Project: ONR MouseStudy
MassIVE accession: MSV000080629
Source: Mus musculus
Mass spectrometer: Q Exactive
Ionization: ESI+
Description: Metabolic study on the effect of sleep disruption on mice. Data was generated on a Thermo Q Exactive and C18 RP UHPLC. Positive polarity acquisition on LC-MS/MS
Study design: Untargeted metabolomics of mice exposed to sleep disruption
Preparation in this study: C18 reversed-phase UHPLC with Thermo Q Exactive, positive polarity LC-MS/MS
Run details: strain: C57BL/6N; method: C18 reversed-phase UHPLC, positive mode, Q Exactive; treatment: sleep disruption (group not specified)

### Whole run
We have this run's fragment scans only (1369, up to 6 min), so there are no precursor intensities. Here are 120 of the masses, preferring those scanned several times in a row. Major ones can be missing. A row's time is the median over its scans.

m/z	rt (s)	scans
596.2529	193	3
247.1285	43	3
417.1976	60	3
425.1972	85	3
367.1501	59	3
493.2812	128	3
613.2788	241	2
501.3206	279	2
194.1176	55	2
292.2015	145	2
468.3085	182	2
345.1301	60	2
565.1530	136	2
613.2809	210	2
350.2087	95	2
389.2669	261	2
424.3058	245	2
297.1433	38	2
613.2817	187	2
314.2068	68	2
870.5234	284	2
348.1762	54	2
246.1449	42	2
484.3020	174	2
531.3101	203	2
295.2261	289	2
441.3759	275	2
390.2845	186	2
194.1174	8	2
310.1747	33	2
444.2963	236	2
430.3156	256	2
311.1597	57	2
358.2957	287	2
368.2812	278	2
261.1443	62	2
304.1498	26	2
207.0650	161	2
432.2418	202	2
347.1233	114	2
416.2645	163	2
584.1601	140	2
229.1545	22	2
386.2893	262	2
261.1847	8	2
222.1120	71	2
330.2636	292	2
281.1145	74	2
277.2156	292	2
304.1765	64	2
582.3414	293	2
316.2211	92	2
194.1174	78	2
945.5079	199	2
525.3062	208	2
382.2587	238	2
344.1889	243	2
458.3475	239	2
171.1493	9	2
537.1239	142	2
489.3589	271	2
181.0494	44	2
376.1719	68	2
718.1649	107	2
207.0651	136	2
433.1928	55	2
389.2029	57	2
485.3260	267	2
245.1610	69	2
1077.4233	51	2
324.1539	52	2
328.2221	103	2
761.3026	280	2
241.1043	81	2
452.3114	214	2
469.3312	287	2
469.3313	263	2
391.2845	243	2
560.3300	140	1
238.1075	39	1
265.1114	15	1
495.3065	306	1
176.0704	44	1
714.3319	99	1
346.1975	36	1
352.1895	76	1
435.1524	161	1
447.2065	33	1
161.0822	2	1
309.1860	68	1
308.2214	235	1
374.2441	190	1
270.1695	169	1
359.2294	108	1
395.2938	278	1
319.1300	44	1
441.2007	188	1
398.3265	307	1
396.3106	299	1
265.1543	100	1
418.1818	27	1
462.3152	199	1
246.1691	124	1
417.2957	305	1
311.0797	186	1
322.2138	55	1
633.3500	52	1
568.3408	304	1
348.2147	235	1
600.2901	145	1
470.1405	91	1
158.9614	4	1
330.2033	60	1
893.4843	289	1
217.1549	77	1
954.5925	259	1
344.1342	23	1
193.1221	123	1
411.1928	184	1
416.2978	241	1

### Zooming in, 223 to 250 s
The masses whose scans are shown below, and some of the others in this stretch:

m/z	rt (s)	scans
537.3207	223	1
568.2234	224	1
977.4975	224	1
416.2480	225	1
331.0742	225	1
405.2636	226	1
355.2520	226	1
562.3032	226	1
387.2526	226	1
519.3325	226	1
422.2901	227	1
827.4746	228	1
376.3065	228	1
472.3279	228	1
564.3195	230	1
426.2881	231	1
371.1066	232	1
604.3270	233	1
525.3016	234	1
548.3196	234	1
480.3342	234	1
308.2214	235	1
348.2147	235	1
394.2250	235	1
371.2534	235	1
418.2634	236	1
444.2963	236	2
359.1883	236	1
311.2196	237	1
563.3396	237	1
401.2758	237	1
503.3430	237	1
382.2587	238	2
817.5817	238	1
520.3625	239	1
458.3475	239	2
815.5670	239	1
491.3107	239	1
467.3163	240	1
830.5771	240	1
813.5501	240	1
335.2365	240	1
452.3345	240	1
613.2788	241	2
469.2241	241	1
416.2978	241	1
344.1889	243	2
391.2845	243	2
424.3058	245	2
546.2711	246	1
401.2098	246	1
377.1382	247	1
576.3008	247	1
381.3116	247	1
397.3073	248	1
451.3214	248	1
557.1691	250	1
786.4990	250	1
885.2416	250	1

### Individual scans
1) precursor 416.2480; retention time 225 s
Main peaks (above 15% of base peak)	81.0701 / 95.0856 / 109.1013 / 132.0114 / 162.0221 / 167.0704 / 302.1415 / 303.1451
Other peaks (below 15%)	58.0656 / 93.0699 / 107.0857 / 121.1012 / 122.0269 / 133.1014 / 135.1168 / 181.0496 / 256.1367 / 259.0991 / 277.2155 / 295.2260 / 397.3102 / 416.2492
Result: Tentative composition C21H38NO5S+. This spectrum alone may not be enough to confirm it. (p = 0.56).
Fragment ions: 416.2492 C21H38NO5S+ (precursor) | 302.1415 C14H24NO4S+ | 295.2260 C18H31O3+ | 277.2155 C18H29O2+ | 259.0991 C12H19O4S+ | 256.1367 C13H22NO2S+ | 181.0496 C9H9O4+ | 167.0704 C9H11O3+ | 162.0221 C5H8NO3S+ | 135.1168 C10H15+ | 133.1014 C10H13+ | 132.0114 C4H6NO2S+ | 122.0269 C3H8NO2S+ | 121.1012 C9H13+ | 109.1013 C8H13+ | 107.0857 C8H11+ | 95.0856 C7H11+ | 93.0699 C7H9+ | 81.0701 C6H9+ | 58.0656 C3H8N+

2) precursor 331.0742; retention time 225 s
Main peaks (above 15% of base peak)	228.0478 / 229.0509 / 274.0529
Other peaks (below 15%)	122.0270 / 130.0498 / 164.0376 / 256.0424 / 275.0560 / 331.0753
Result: Tentative composition C16H15N2O4S+. (p = 0.70). Class: Carboxylic acids and derivatives.
Fragment ions: 331.0753 C16H15N2O4S+ (precursor) | 274.0529 C14H12NO3S+ loss of C2H3NO | 256.0424 C14H10NO2S+ loss of C2H5NO2 | 228.0478 C13H10NOS+ | 130.0498 C5H8NO3+ | 122.0270 C3H8NO2S+
Candidates for C16H14N2O4S [M+H]+, with the chance of each: 12% CC(C(=O)NCC(=O)O)c1ccc2oc(-c3cccs3)nc2c1 (in silico) | 88% not listed

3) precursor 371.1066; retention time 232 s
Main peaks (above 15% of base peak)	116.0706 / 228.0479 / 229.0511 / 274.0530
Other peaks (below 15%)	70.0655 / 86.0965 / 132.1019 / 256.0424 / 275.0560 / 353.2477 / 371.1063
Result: Tentative composition C19H19N2O4S+. (p = 0.70). Class: Carboxylic acids and derivatives.
Fragment ions: 371.1063 C19H19N2O4S+ (precursor) | 274.0530 C14H12NO3S+ loss of C5H7NO | 256.0424 C14H10NO2S+ | 228.0479 C13H10NOS+ | 116.0706 C5H10NO2+ | 70.0655 C4H8N+

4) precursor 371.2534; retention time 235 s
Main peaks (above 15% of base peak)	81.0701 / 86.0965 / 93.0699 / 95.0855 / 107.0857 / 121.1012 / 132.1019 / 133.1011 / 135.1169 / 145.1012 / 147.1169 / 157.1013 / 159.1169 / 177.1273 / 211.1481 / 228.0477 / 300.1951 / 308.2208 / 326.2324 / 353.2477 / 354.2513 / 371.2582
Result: Mass differences fit CH3NO to 326.2324. Low-mass fragments fit 159.1169 C12H15+, 157.1013 C12H13+, 147.1169 C11H15+, 145.1012 C11H13+, 135.1169 C10H15+, 133.1011 C10H13+, 121.1012 C9H13+, 107.0857 C8H11+, 95.0855 C7H11+, 93.0699 C7H9+, 86.0965 C5H12N+, 81.0701 C6H9+. Possible markers: 86.0965 (leucine or isoleucine immonium).

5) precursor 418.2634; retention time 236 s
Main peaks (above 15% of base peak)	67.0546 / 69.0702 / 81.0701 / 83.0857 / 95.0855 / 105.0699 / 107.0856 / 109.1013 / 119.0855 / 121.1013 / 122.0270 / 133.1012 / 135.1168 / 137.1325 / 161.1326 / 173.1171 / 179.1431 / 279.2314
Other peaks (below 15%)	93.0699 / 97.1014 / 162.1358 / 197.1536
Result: Likely formula C21H39NO5S ([M+H]+, ion C21H40NO5S+). (p = 0.97).
Fragment ions: 279.2314 C18H31O2+ | 197.1536 C12H21O2+ | 179.1431 C12H19O+ | 173.1171 C9H17O3+ | 161.1326 C12H17+ | 137.1325 C10H17+ | 135.1168 C10H15+ | 133.1012 C10H13+ | 122.0270 C3H8NO2S+ | 121.1013 C9H13+ | 119.0855 C9H11+ | 109.1013 C8H13+ | 107.0856 C8H11+ | 105.0699 C8H9+ | 97.1014 C7H13+ | 95.0855 C7H11+ | 93.0699 C7H9+ | 83.0857 C6H11+ | 81.0701 C6H9+ | 69.0702 C5H9+ | 67.0546 C5H7+

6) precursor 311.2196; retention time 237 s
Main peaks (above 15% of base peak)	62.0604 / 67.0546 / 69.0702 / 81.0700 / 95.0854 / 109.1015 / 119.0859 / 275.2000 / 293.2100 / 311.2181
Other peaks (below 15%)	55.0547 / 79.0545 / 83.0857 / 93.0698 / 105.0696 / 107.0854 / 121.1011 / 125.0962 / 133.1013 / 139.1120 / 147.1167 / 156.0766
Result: Mass differences fit H2O to 293.2100, 2 H2O to 275.2000. Low-mass fragments fit 147.1167 C11H15+, 121.1011 C9H13+, 109.1015 C8H13+, 107.0854 C8H11+, 105.0696 C8H9+, 95.0854 C7H11+, 93.0698 C7H9+, 83.0857 C6H11+, 81.0700 C6H9+, 79.0545 C6H7+, 69.0702 C5H9+, 67.0546 C5H7+, 62.0604 C2H8NO+, 55.0547 C4H7+.

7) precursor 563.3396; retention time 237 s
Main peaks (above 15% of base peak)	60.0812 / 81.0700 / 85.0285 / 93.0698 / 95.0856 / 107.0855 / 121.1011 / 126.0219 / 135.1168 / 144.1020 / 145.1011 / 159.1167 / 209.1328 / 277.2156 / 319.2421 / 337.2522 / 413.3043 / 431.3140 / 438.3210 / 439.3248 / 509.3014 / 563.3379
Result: Likely formula C27H50N2O8S ([M+H]+, ion C27H51N2O8S+). (p = 0.91).
Fragment ions: 563.3379 C27H51N2O8S+ (precursor) | 438.3210 C25H44NO5+ | 431.3140 C22H43N2O6+ | 277.2156 C18H29O2+ | 159.1167 C12H15+ | 145.1011 C11H13+ | 144.1020 C7H14NO2+ | 135.1168 C10H15+ | 126.0219 C2H8NO3S+ | 121.1011 C9H13+ | 107.0855 C8H11+ | 95.0856 C7H11+ | 93.0698 C7H9+ | 85.0285 C4H5O2+ | 81.0700 C6H9+ | 60.0812 C3H10N+
Candidates for C27H50N2O8S [M+H]+, with the chance of each: 19% C[N+](C)(C)CC(CC(=O)[O-])OC(=O)CCCCCCCC=CCCCCCCCC(=O)NCCS(=O)(=O)O (in silico) | 81% not listed

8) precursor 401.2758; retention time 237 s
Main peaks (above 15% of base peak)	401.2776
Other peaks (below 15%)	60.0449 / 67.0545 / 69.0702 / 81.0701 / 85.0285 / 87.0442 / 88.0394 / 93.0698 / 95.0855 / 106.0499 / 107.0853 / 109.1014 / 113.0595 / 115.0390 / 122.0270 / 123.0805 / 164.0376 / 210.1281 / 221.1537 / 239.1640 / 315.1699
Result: Tentative composition C22H38N2NaO3+. This ion alone may not settle the call. (p = 0.55).
Fragment ions: 401.2776 C22H38N2NaO3+ (precursor) | 315.1699 C16H24N2NaO3+ loss of C6H14 | 239.1640 C14H23O3+ | 221.1537 C14H21O2+ | 210.1281 C15H16N+ | 123.0805 C8H11O+ | 115.0390 C5H7O3+ | 113.0595 C6H9O2+ | 109.1014 C8H13+ | 107.0853 C8H11+ | 106.0499 C3H8NO3+ | 95.0855 C7H11+ | 93.0698 C7H9+ | 88.0394 C3H6NO2+ | 87.0442 C4H7O2+ | 85.0285 C4H5O2+ | 81.0701 C6H9+ | 69.0702 C5H9+ | 67.0545 C5H7+ | 60.0449 C2H6NO+

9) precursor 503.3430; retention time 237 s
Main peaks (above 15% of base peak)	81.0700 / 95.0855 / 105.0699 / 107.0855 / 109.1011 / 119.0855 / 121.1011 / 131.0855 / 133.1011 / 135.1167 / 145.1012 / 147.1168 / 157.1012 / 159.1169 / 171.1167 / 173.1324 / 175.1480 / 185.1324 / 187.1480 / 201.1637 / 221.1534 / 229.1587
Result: Low-mass fragments fit 173.1324 C13H17+, 171.1167 C13H15+, 159.1169 C12H15+, 157.1012 C12H13+, 147.1168 C11H15+, 145.1012 C11H13+, 135.1167 C10H15+, 133.1011 C10H13+, 131.0855 C10H11+, 121.1011 C9H13+, 119.0855 C9H11+, 109.1011 C8H13+, 107.0855 C8H11+, 105.0699 C8H9+, 95.0855 C7H11+, 81.0700 C6H9+.

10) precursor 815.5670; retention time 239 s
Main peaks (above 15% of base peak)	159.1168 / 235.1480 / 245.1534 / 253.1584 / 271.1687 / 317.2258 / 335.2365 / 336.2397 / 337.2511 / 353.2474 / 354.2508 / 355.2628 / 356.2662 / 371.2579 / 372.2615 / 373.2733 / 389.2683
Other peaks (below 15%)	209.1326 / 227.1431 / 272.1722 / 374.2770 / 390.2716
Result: Low-mass fragments fit 159.1168 C12H15+.

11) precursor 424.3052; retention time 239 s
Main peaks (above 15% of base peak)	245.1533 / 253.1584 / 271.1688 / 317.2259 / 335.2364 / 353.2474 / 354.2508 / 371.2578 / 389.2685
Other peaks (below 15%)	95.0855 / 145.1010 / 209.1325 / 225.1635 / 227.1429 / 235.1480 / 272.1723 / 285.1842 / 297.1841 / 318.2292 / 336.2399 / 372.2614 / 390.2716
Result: Tentatively 7-Ketodeoxycholic acid, CC(CCC(=O)O)C1CCC2C3C(=O)CC4CC(O)CCC4(C)C3CC(O)C12C (C24H38O5, [M+NH4]+). (p = 0.67). Class: Steroids and steroid derivatives.
Fragment ions: 389.2685 C24H37O4+ loss of H2O + NH3 | 371.2578 C24H35O3+ loss of 2 H2O + NH3 | 353.2474 C24H33O2+ | 335.2364 C24H31O+ | 227.1429 C16H19O+ | 225.1635 C17H21+ | 209.1325 C16H17+ | 145.1010 C11H13+ | 95.0855 C7H11+
Candidates for C24H38O5 [M+NH4]+, with the chance of each: 67% 7-Ketodeoxycholic acid, CC(CCC(=O)O)C1CCC2C3C(=O)CC4CC(O)CCC4(C)C3CC(O)C12C | 33% not listed

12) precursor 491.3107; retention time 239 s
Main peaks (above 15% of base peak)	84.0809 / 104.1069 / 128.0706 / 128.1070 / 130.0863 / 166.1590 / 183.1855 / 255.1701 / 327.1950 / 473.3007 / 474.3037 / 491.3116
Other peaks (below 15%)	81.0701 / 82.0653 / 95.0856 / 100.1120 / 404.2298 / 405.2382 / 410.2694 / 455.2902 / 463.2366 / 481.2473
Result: Tentative composition C27H43N2O6+. (p = 0.77).
Fragment ions: 491.3116 C27H43N2O6+ (precursor) | 473.3007 C27H41N2O5+ loss of H2O | 455.2902 C27H39N2O4+ loss of 2 H2O | 410.2694 C26H36NO3+ | 405.2382 C22H33N2O5+ loss of C5H10O | 404.2298 C22H32N2O5+• | 327.1950 C21H27O3+ | 255.1701 C13H23N2O3+ | 183.1855 C11H23N2+ | 166.1590 C11H20N+ | 130.0863 C6H12NO2+ | 128.1070 C7H14NO+ | 128.0706 C6H10NO2+ | 104.1069 C5H14NO+ | 100.1120 C6H14N+ | 95.0856 C7H11+ | 84.0809 C5H10N+ | 82.0653 C5H8N+ | 81.0701 C6H9+

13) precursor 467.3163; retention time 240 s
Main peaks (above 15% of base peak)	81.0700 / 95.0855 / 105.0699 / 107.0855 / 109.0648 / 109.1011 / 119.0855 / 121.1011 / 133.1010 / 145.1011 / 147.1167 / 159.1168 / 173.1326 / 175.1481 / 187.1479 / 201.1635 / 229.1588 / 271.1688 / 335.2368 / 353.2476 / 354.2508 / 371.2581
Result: Tentative composition C30H43O4+. This scan alone may not settle the call. (p = 0.82).
Fragment ions: 371.2581 C24H35O3+ loss of C6H8O | 353.2476 C24H33O2+ | 335.2368 C24H31O+ | 271.1688 C18H23O2+ | 229.1588 C16H21O+ | 201.1635 C15H21+ | 187.1479 C14H19+ | 175.1481 C13H19+ | 173.1326 C13H17+ | 159.1168 C12H15+ | 147.1167 C11H15+ | 145.1011 C11H13+ | 133.1010 C10H13+ | 121.1011 C9H13+ | 119.0855 C9H11+ | 109.1011 C8H13+ | 109.0648 C7H9O+ | 107.0855 C8H11+ | 105.0699 C8H9+ | 95.0855 C7H11+ | 81.0700 C6H9+

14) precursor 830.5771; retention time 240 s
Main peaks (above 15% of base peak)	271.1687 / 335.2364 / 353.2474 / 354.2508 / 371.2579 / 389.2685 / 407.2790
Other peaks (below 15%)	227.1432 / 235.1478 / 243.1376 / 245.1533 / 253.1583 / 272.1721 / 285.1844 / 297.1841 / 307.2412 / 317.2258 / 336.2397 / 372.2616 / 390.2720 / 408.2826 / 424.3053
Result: [2M+NH4]+ of C24H38O5; probably 7-Ketodeoxycholic acid, CC(CCC(=O)O)C1CCC2C3C(=O)CC4CC(O)CCC4(C)C3CC(O)C12C or a near isomer. (p = 0.82). Class: Steroids and steroid derivatives. This ion alone may not settle the call.
Fragment ions: 424.3053 C24H42NO5+ | 407.2790 C24H39O5+ | 389.2685 C24H37O4+ | 371.2579 C24H35O3+ | 353.2474 C24H33O2+ | 335.2364 C24H31O+ | 317.2258 C24H29+ | 307.2412 C23H31+ | 271.1687 C18H23O2+ | 253.1583 C18H21O+ | 245.1533 C16H21O2+ | 243.1376 C16H19O2+ | 235.1478 C18H19+ | 227.1432 C16H19O+

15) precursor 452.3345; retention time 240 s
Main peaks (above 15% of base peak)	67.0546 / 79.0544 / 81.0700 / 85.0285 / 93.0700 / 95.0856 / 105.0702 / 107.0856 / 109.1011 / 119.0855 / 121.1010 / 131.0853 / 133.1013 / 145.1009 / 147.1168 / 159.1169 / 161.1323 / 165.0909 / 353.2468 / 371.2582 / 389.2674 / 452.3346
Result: Tentative composition C26H46NO5+. (p = 0.76).
Fragment ions: 452.3346 C26H46NO5+ (precursor) | 389.2674 C24H37O4+ | 371.2582 C24H35O3+ | 353.2468 C24H33O2+ | 165.0909 C10H13O2+ | 161.1323 C12H17+ | 159.1169 C12H15+ | 147.1168 C11H15+ | 145.1009 C11H13+ | 133.1013 C10H13+ | 131.0853 C10H11+ | 121.1010 C9H13+ | 119.0855 C9H11+ | 109.1011 C8H13+ | 107.0856 C8H11+ | 105.0702 C8H9+ | 95.0856 C7H11+ | 93.0700 C7H9+ | 85.0285 C4H5O2+ | 81.0700 C6H9+ | 79.0544 C6H7+ | 67.0546 C5H7+

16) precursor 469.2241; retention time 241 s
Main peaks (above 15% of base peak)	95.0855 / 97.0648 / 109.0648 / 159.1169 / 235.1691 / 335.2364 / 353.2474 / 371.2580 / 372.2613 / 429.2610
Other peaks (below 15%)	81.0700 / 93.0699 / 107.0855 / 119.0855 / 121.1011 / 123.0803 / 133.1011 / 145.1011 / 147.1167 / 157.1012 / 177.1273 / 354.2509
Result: Likely formula C24H36O7S ([M+H]+, ion C24H37O7S+). (p = 0.88). Class: Steroids and steroid derivatives.
Fragment ions: 371.2580 C24H35O3+ loss of H2O4S | 235.1691 C15H23O2+ | 177.1273 C12H17O+ | 159.1169 C12H15+ | 157.1012 C12H13+ | 147.1167 C11H15+ | 145.1011 C11H13+ | 133.1011 C10H13+ | 123.0803 C8H11O+ | 121.1011 C9H13+ | 119.0855 C9H11+ | 109.0648 C7H9O+ | 107.0855 C8H11+ | 97.0648 C6H9O+ | 95.0855 C7H11+ | 93.0699 C7H9+ | 81.0700 C6H9+

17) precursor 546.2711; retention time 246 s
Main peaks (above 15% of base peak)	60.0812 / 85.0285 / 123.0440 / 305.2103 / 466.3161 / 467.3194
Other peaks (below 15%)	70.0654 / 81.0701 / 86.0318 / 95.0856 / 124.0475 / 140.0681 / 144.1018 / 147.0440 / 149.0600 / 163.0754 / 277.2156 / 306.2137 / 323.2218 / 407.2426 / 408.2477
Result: Likely formula C26H43NO9S ([M+H]+, ion C26H44NO9S+). (p = 0.96).
Fragment ions: 466.3161 C26H44NO6+ loss of SO3 | 407.2426 C23H35O6+ | 305.2103 C19H29O3+ | 144.1018 C7H14NO2+ | 123.0440 C7H7O2+ | 85.0285 C4H5O2+ | 60.0812 C3H10N+
Candidates for C26H43NO9S [M+H]+, with the chance of each: 22% C[N+](C)(C)CC(CC(=O)[O-])OC(=O)CCCCCCCCCCCCc1cc(O)cc(OS(=O)(=O)O)c1 (in silico) | 78% not listed

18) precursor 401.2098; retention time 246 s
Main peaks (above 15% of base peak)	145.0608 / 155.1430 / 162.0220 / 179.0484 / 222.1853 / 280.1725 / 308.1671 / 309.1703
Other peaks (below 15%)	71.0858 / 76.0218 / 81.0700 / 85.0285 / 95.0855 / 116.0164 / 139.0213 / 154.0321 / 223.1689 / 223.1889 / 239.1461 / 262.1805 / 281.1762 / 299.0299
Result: Likely formula C19H32N2O5S ([M+H]+, ion C19H33N2O5S+). (p = 0.80). Class: Carboxylic acids and derivatives.
Fragment ions: 308.1671 C17H26NO2S+ loss of C2H7NO3 | 280.1725 C16H26NOS+ | 262.1805 C16H24NO2+ | 239.1461 C14H23OS+ | 223.1689 C14H23O2+ | 222.1853 C14H24NO+ | 162.0220 C5H8NO3S+ | 155.1430 C10H19O+ | 154.0321 C7H8NOS+ | 145.0608 C5H9N2O3+ | 139.0213 C7H7OS+ | 116.0164 C4H6NOS+ | 95.0855 C7H11+ | 85.0285 C4H5O2+ | 81.0700 C6H9+ | 76.0218 C2H6NS+ | 71.0858 C5H11+

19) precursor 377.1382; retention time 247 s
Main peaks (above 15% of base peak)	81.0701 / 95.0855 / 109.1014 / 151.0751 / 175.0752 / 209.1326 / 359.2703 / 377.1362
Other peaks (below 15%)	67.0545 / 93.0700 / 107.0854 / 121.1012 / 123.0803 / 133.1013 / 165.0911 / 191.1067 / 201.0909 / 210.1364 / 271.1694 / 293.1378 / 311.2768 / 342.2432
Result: Low-mass fragments fit 133.1013 C10H13+, 121.1012 C9H13+, 109.1014 C8H13+, 107.0854 C8H11+, 95.0855 C7H11+, 93.0700 C7H9+, 81.0701 C6H9+, 67.0545 C5H7+.

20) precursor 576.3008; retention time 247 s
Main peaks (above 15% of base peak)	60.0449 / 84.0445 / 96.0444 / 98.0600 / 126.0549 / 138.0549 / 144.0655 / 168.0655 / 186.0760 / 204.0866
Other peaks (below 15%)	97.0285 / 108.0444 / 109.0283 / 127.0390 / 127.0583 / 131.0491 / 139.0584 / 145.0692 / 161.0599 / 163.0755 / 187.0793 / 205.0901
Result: Tentative composition C27H46NO12+. (p = 0.75).
Fragment ions: 204.0866 C8H14NO5+ | 186.0760 C8H12NO4+ | 168.0655 C8H10NO3+ | 144.0655 C6H10NO3+ | 138.0549 C7H8NO2+ | 131.0491 C9H7O+ | 127.0390 C6H7O3+ | 126.0549 C6H8NO2+ | 109.0283 C6H5O2+ | 108.0444 C6H6NO+ | 98.0600 C5H8NO+ | 97.0285 C5H5O2+ | 96.0444 C5H6NO+ | 84.0445 C4H6NO+ | 60.0449 C2H6NO+

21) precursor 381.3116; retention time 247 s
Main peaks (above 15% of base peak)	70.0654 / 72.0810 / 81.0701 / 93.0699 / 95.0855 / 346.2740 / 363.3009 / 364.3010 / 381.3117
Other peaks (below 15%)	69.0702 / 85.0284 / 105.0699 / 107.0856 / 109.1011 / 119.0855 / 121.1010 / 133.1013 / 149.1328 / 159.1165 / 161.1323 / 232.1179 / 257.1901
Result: Likely formula C22H40N2O3 ([M+H]+, ion C22H41N2O3+). (p = 0.87).
Fragment ions: 381.3117 C22H41N2O3+ (precursor) | 363.3009 C22H39N2O2+ loss of H2O | 346.2740 C22H36NO2+ loss of H2O + NH3 | 161.1323 C12H17+ | 159.1165 C12H15+ | 149.1328 C11H17+ | 133.1013 C10H13+ | 121.1010 C9H13+ | 119.0855 C9H11+ | 109.1011 C8H13+ | 107.0856 C8H11+ | 105.0699 C8H9+ | 95.0855 C7H11+ | 93.0699 C7H9+ | 85.0284 C4H5O2+ | 81.0701 C6H9+ | 72.0810 C4H10N+ | 70.0654 C4H8N+ | 69.0702 C5H9+
Candidates for C22H40N2O3 [M+H]+, with the chance of each: 10% CCCCCC(O)C=CC1CCC(=O)C1CCCCC(=O)NCCCCN (in silico) | 90% not listed

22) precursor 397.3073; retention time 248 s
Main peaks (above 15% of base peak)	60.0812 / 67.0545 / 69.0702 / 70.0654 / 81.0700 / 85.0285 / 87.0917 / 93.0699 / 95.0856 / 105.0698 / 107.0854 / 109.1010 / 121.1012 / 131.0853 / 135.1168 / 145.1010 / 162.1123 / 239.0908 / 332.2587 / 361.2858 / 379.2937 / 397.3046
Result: Tentatively the lipid CAR 15:3 (C22H37NO4, [M+NH4]+). (p = 0.51).
Fragment ions: 397.3046 C22H41N2O4+ (precursor) | 379.2937 C22H39N2O3+ loss of H2O | 361.2858 C22H37N2O2+ loss of 2 H2O | 332.2587 C21H34NO2+ | 162.1123 C7H16NO3+ | 145.1010 C11H13+ | 135.1168 C10H15+ | 131.0853 C10H11+ | 121.1012 C9H13+ | 109.1010 C8H13+ | 107.0854 C8H11+ | 105.0698 C8H9+ | 95.0856 C7H11+ | 93.0699 C7H9+ | 87.0917 C4H11N2+ | 85.0285 C4H5O2+ | 81.0700 C6H9+ | 70.0654 C4H8N+ | 69.0702 C5H9+ | 67.0545 C5H7+ | 60.0812 C3H10N+

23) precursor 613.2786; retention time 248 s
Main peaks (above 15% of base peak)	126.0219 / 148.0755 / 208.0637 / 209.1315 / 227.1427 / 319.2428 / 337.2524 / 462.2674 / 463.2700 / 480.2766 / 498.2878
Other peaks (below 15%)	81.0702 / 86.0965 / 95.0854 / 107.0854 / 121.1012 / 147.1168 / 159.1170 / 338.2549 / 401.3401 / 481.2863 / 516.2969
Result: [M+NH4]+ of C26H45NO10S2; a weak lead is 3-Sulfocholyltaurine, CC(CCC(=O)NCCS(=O)(=O)O)C1CCC2C3C(O)CC4CC(OS(=O)(=O)O)CCC4(C)C3CC(O)C12C or something close to it. (p = 0.52). Class: Steroids and steroid derivatives.
Fragment ions: 516.2969 C26H46NO7S+ loss of H3NO3S | 227.1427 C16H19O+ | 208.0637 C7H14NO4S+ | 159.1170 C12H15+ | 148.0755 C9H10NO+ | 147.1168 C11H15+ | 126.0219 C2H8NO3S+ | 121.1012 C9H13+ | 107.0854 C8H11+ | 95.0854 C7H11+ | 86.0965 C5H12N+ | 81.0702 C6H9+
Candidates for C26H45NO10S2 [M+NH4]+, with the chance of each: 28% 3-Sulfocholyltaurine, CC(CCC(=O)NCCS(=O)(=O)O)C1CCC2C3C(O)CC4CC(OS(=O)(=O)O)CCC4(C)C3CC(O)C12C | 14% CC(CCC(=O)NCCS(=O)(=O)O)C1CCC2C3C(OS(=O)(=O)O)CC4CC(O)CCC4(C)C3CC(O)C12C | 3% CC(CCC(=O)NCCS(=O)(=O)O)C1CCC2C3C(O)CC4CC(O)CCC4(C)C3CC(OS(=O)(=O)O)C12C (in silico) | 55% not listed

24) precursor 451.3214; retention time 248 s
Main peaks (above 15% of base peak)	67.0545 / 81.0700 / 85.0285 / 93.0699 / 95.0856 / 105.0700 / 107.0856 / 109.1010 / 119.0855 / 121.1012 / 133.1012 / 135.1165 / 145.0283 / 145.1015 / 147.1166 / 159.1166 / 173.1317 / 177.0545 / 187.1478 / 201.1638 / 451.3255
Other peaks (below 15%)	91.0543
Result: Ion formula C30H43O3+; adduct and structure open. This scan alone may not settle the call. (p = 0.96).
Fragment ions: 451.3255 C30H43O3+ (precursor) | 201.1638 C15H21+ | 187.1478 C14H19+ | 177.0545 C10H9O3+ | 173.1317 C13H17+ | 159.1166 C12H15+ | 147.1166 C11H15+ | 145.1015 C11H13+ | 145.0283 C9H5O2+ | 135.1165 C10H15+ | 133.1012 C10H13+ | 121.1012 C9H13+ | 119.0855 C9H11+ | 109.1010 C8H13+ | 107.0856 C8H11+ | 105.0700 C8H9+ | 95.0856 C7H11+ | 93.0699 C7H9+ | 91.0543 C7H7+ | 85.0285 C4H5O2+ | 81.0700 C6H9+ | 67.0545 C5H7+

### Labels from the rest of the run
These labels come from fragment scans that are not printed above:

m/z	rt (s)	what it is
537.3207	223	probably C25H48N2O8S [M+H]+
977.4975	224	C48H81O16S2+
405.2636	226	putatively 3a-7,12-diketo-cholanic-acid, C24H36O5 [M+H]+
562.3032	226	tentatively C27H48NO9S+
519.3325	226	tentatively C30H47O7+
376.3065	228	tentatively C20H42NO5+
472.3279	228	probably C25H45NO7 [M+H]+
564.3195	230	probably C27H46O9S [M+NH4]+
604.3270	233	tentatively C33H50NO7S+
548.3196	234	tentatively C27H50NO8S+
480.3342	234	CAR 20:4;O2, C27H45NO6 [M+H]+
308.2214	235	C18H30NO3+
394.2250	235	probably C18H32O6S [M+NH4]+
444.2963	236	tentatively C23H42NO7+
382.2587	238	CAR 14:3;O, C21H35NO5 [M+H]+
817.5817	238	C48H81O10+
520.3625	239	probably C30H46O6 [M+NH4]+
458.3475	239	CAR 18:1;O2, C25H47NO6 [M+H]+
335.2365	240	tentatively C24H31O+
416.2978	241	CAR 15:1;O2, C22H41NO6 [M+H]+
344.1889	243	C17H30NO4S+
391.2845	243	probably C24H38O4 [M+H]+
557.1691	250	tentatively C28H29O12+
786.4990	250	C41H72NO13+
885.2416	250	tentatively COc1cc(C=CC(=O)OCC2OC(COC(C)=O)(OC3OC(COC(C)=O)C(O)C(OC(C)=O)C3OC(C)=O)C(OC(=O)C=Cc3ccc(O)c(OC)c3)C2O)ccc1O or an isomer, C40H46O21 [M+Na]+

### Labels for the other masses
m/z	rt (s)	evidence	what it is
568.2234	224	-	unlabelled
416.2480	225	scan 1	tentatively C21H38NO5S+
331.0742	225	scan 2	tentatively C16H15N2O4S+
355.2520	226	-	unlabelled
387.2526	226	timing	probably [M+H-H2O]+ of the molecule that gives 405.2636 (putatively 3a-7,12-diketo-cholanic-acid)
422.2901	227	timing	probably [M+NH4]+ of the molecule that gives 405.2636 (putatively 3a-7,12-diketo-cholanic-acid)
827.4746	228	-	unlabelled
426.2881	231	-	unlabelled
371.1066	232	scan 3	tentatively C19H19N2O4S+
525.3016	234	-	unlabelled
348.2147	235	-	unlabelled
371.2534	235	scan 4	unlabelled
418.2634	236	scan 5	probably C21H39NO5S [M+H]+
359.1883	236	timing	probably [M+H-H2O]+ of the molecule that gives 394.2250 (C18H32O6S)
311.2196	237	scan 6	unlabelled
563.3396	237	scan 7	probably C27H50N2O8S [M+H]+
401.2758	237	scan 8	tentatively C22H38N2NaO3+
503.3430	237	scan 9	unlabelled
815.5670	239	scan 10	unlabelled
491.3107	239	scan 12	tentatively C27H43N2O6+
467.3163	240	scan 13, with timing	probably [M+H-2H2O]+ of the molecule that gives 520.3625 (C30H46O6)
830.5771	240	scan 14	likely 7-Ketodeoxycholic acid or an isomer, C24H38O5 [2M+NH4]+
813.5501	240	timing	probably [2M+H]+ of the molecule that gives 830.5771 (likely 7-Ketodeoxycholic acid or an isomer)
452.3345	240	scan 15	tentatively C26H46NO5+
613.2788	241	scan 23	tentatively 3-Sulfocholyltaurine or an isomer, C26H45NO10S2 [M+NH4]+
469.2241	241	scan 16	probably C24H36O7S [M+H]+
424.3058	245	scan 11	tentatively 7-Ketodeoxycholic acid, C24H38O5 [M+NH4]+
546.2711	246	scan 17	probably C26H43NO9S [M+H]+
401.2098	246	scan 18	probably C19H32N2O5S [M+H]+
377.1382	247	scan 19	unlabelled
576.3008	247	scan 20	tentatively C27H46NO12+
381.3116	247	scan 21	probably C22H40N2O3 [M+H]+
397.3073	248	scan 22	tentatively CAR 15:3, C22H37NO4 [M+NH4]+
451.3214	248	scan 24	probably C30H43O3+

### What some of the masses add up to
- At 226 s, 3 masses probably come from one molecule, putatively 3a-7,12-diketo-cholanic-acid (C24H36O5): 405.2636 [M+H]+, 422.2901 [M+NH4]+ and 387.2526 [M+H-H2O]+.
- At 235 s, 2 masses probably come from one molecule, C18H32O6S: 394.2250 [M+NH4]+ and 359.1883 [M+H-H2O]+.
- At 239 s, 2 masses probably come from one molecule, C30H46O6: 520.3625 [M+NH4]+ and 467.3163 [M+H-2H2O]+.
- At 240 s, 2 masses probably come from one molecule, likely 7-Ketodeoxycholic acid or an isomer (C24H38O5): 830.5771 [2M+NH4]+ and 813.5501 [2M+H]+.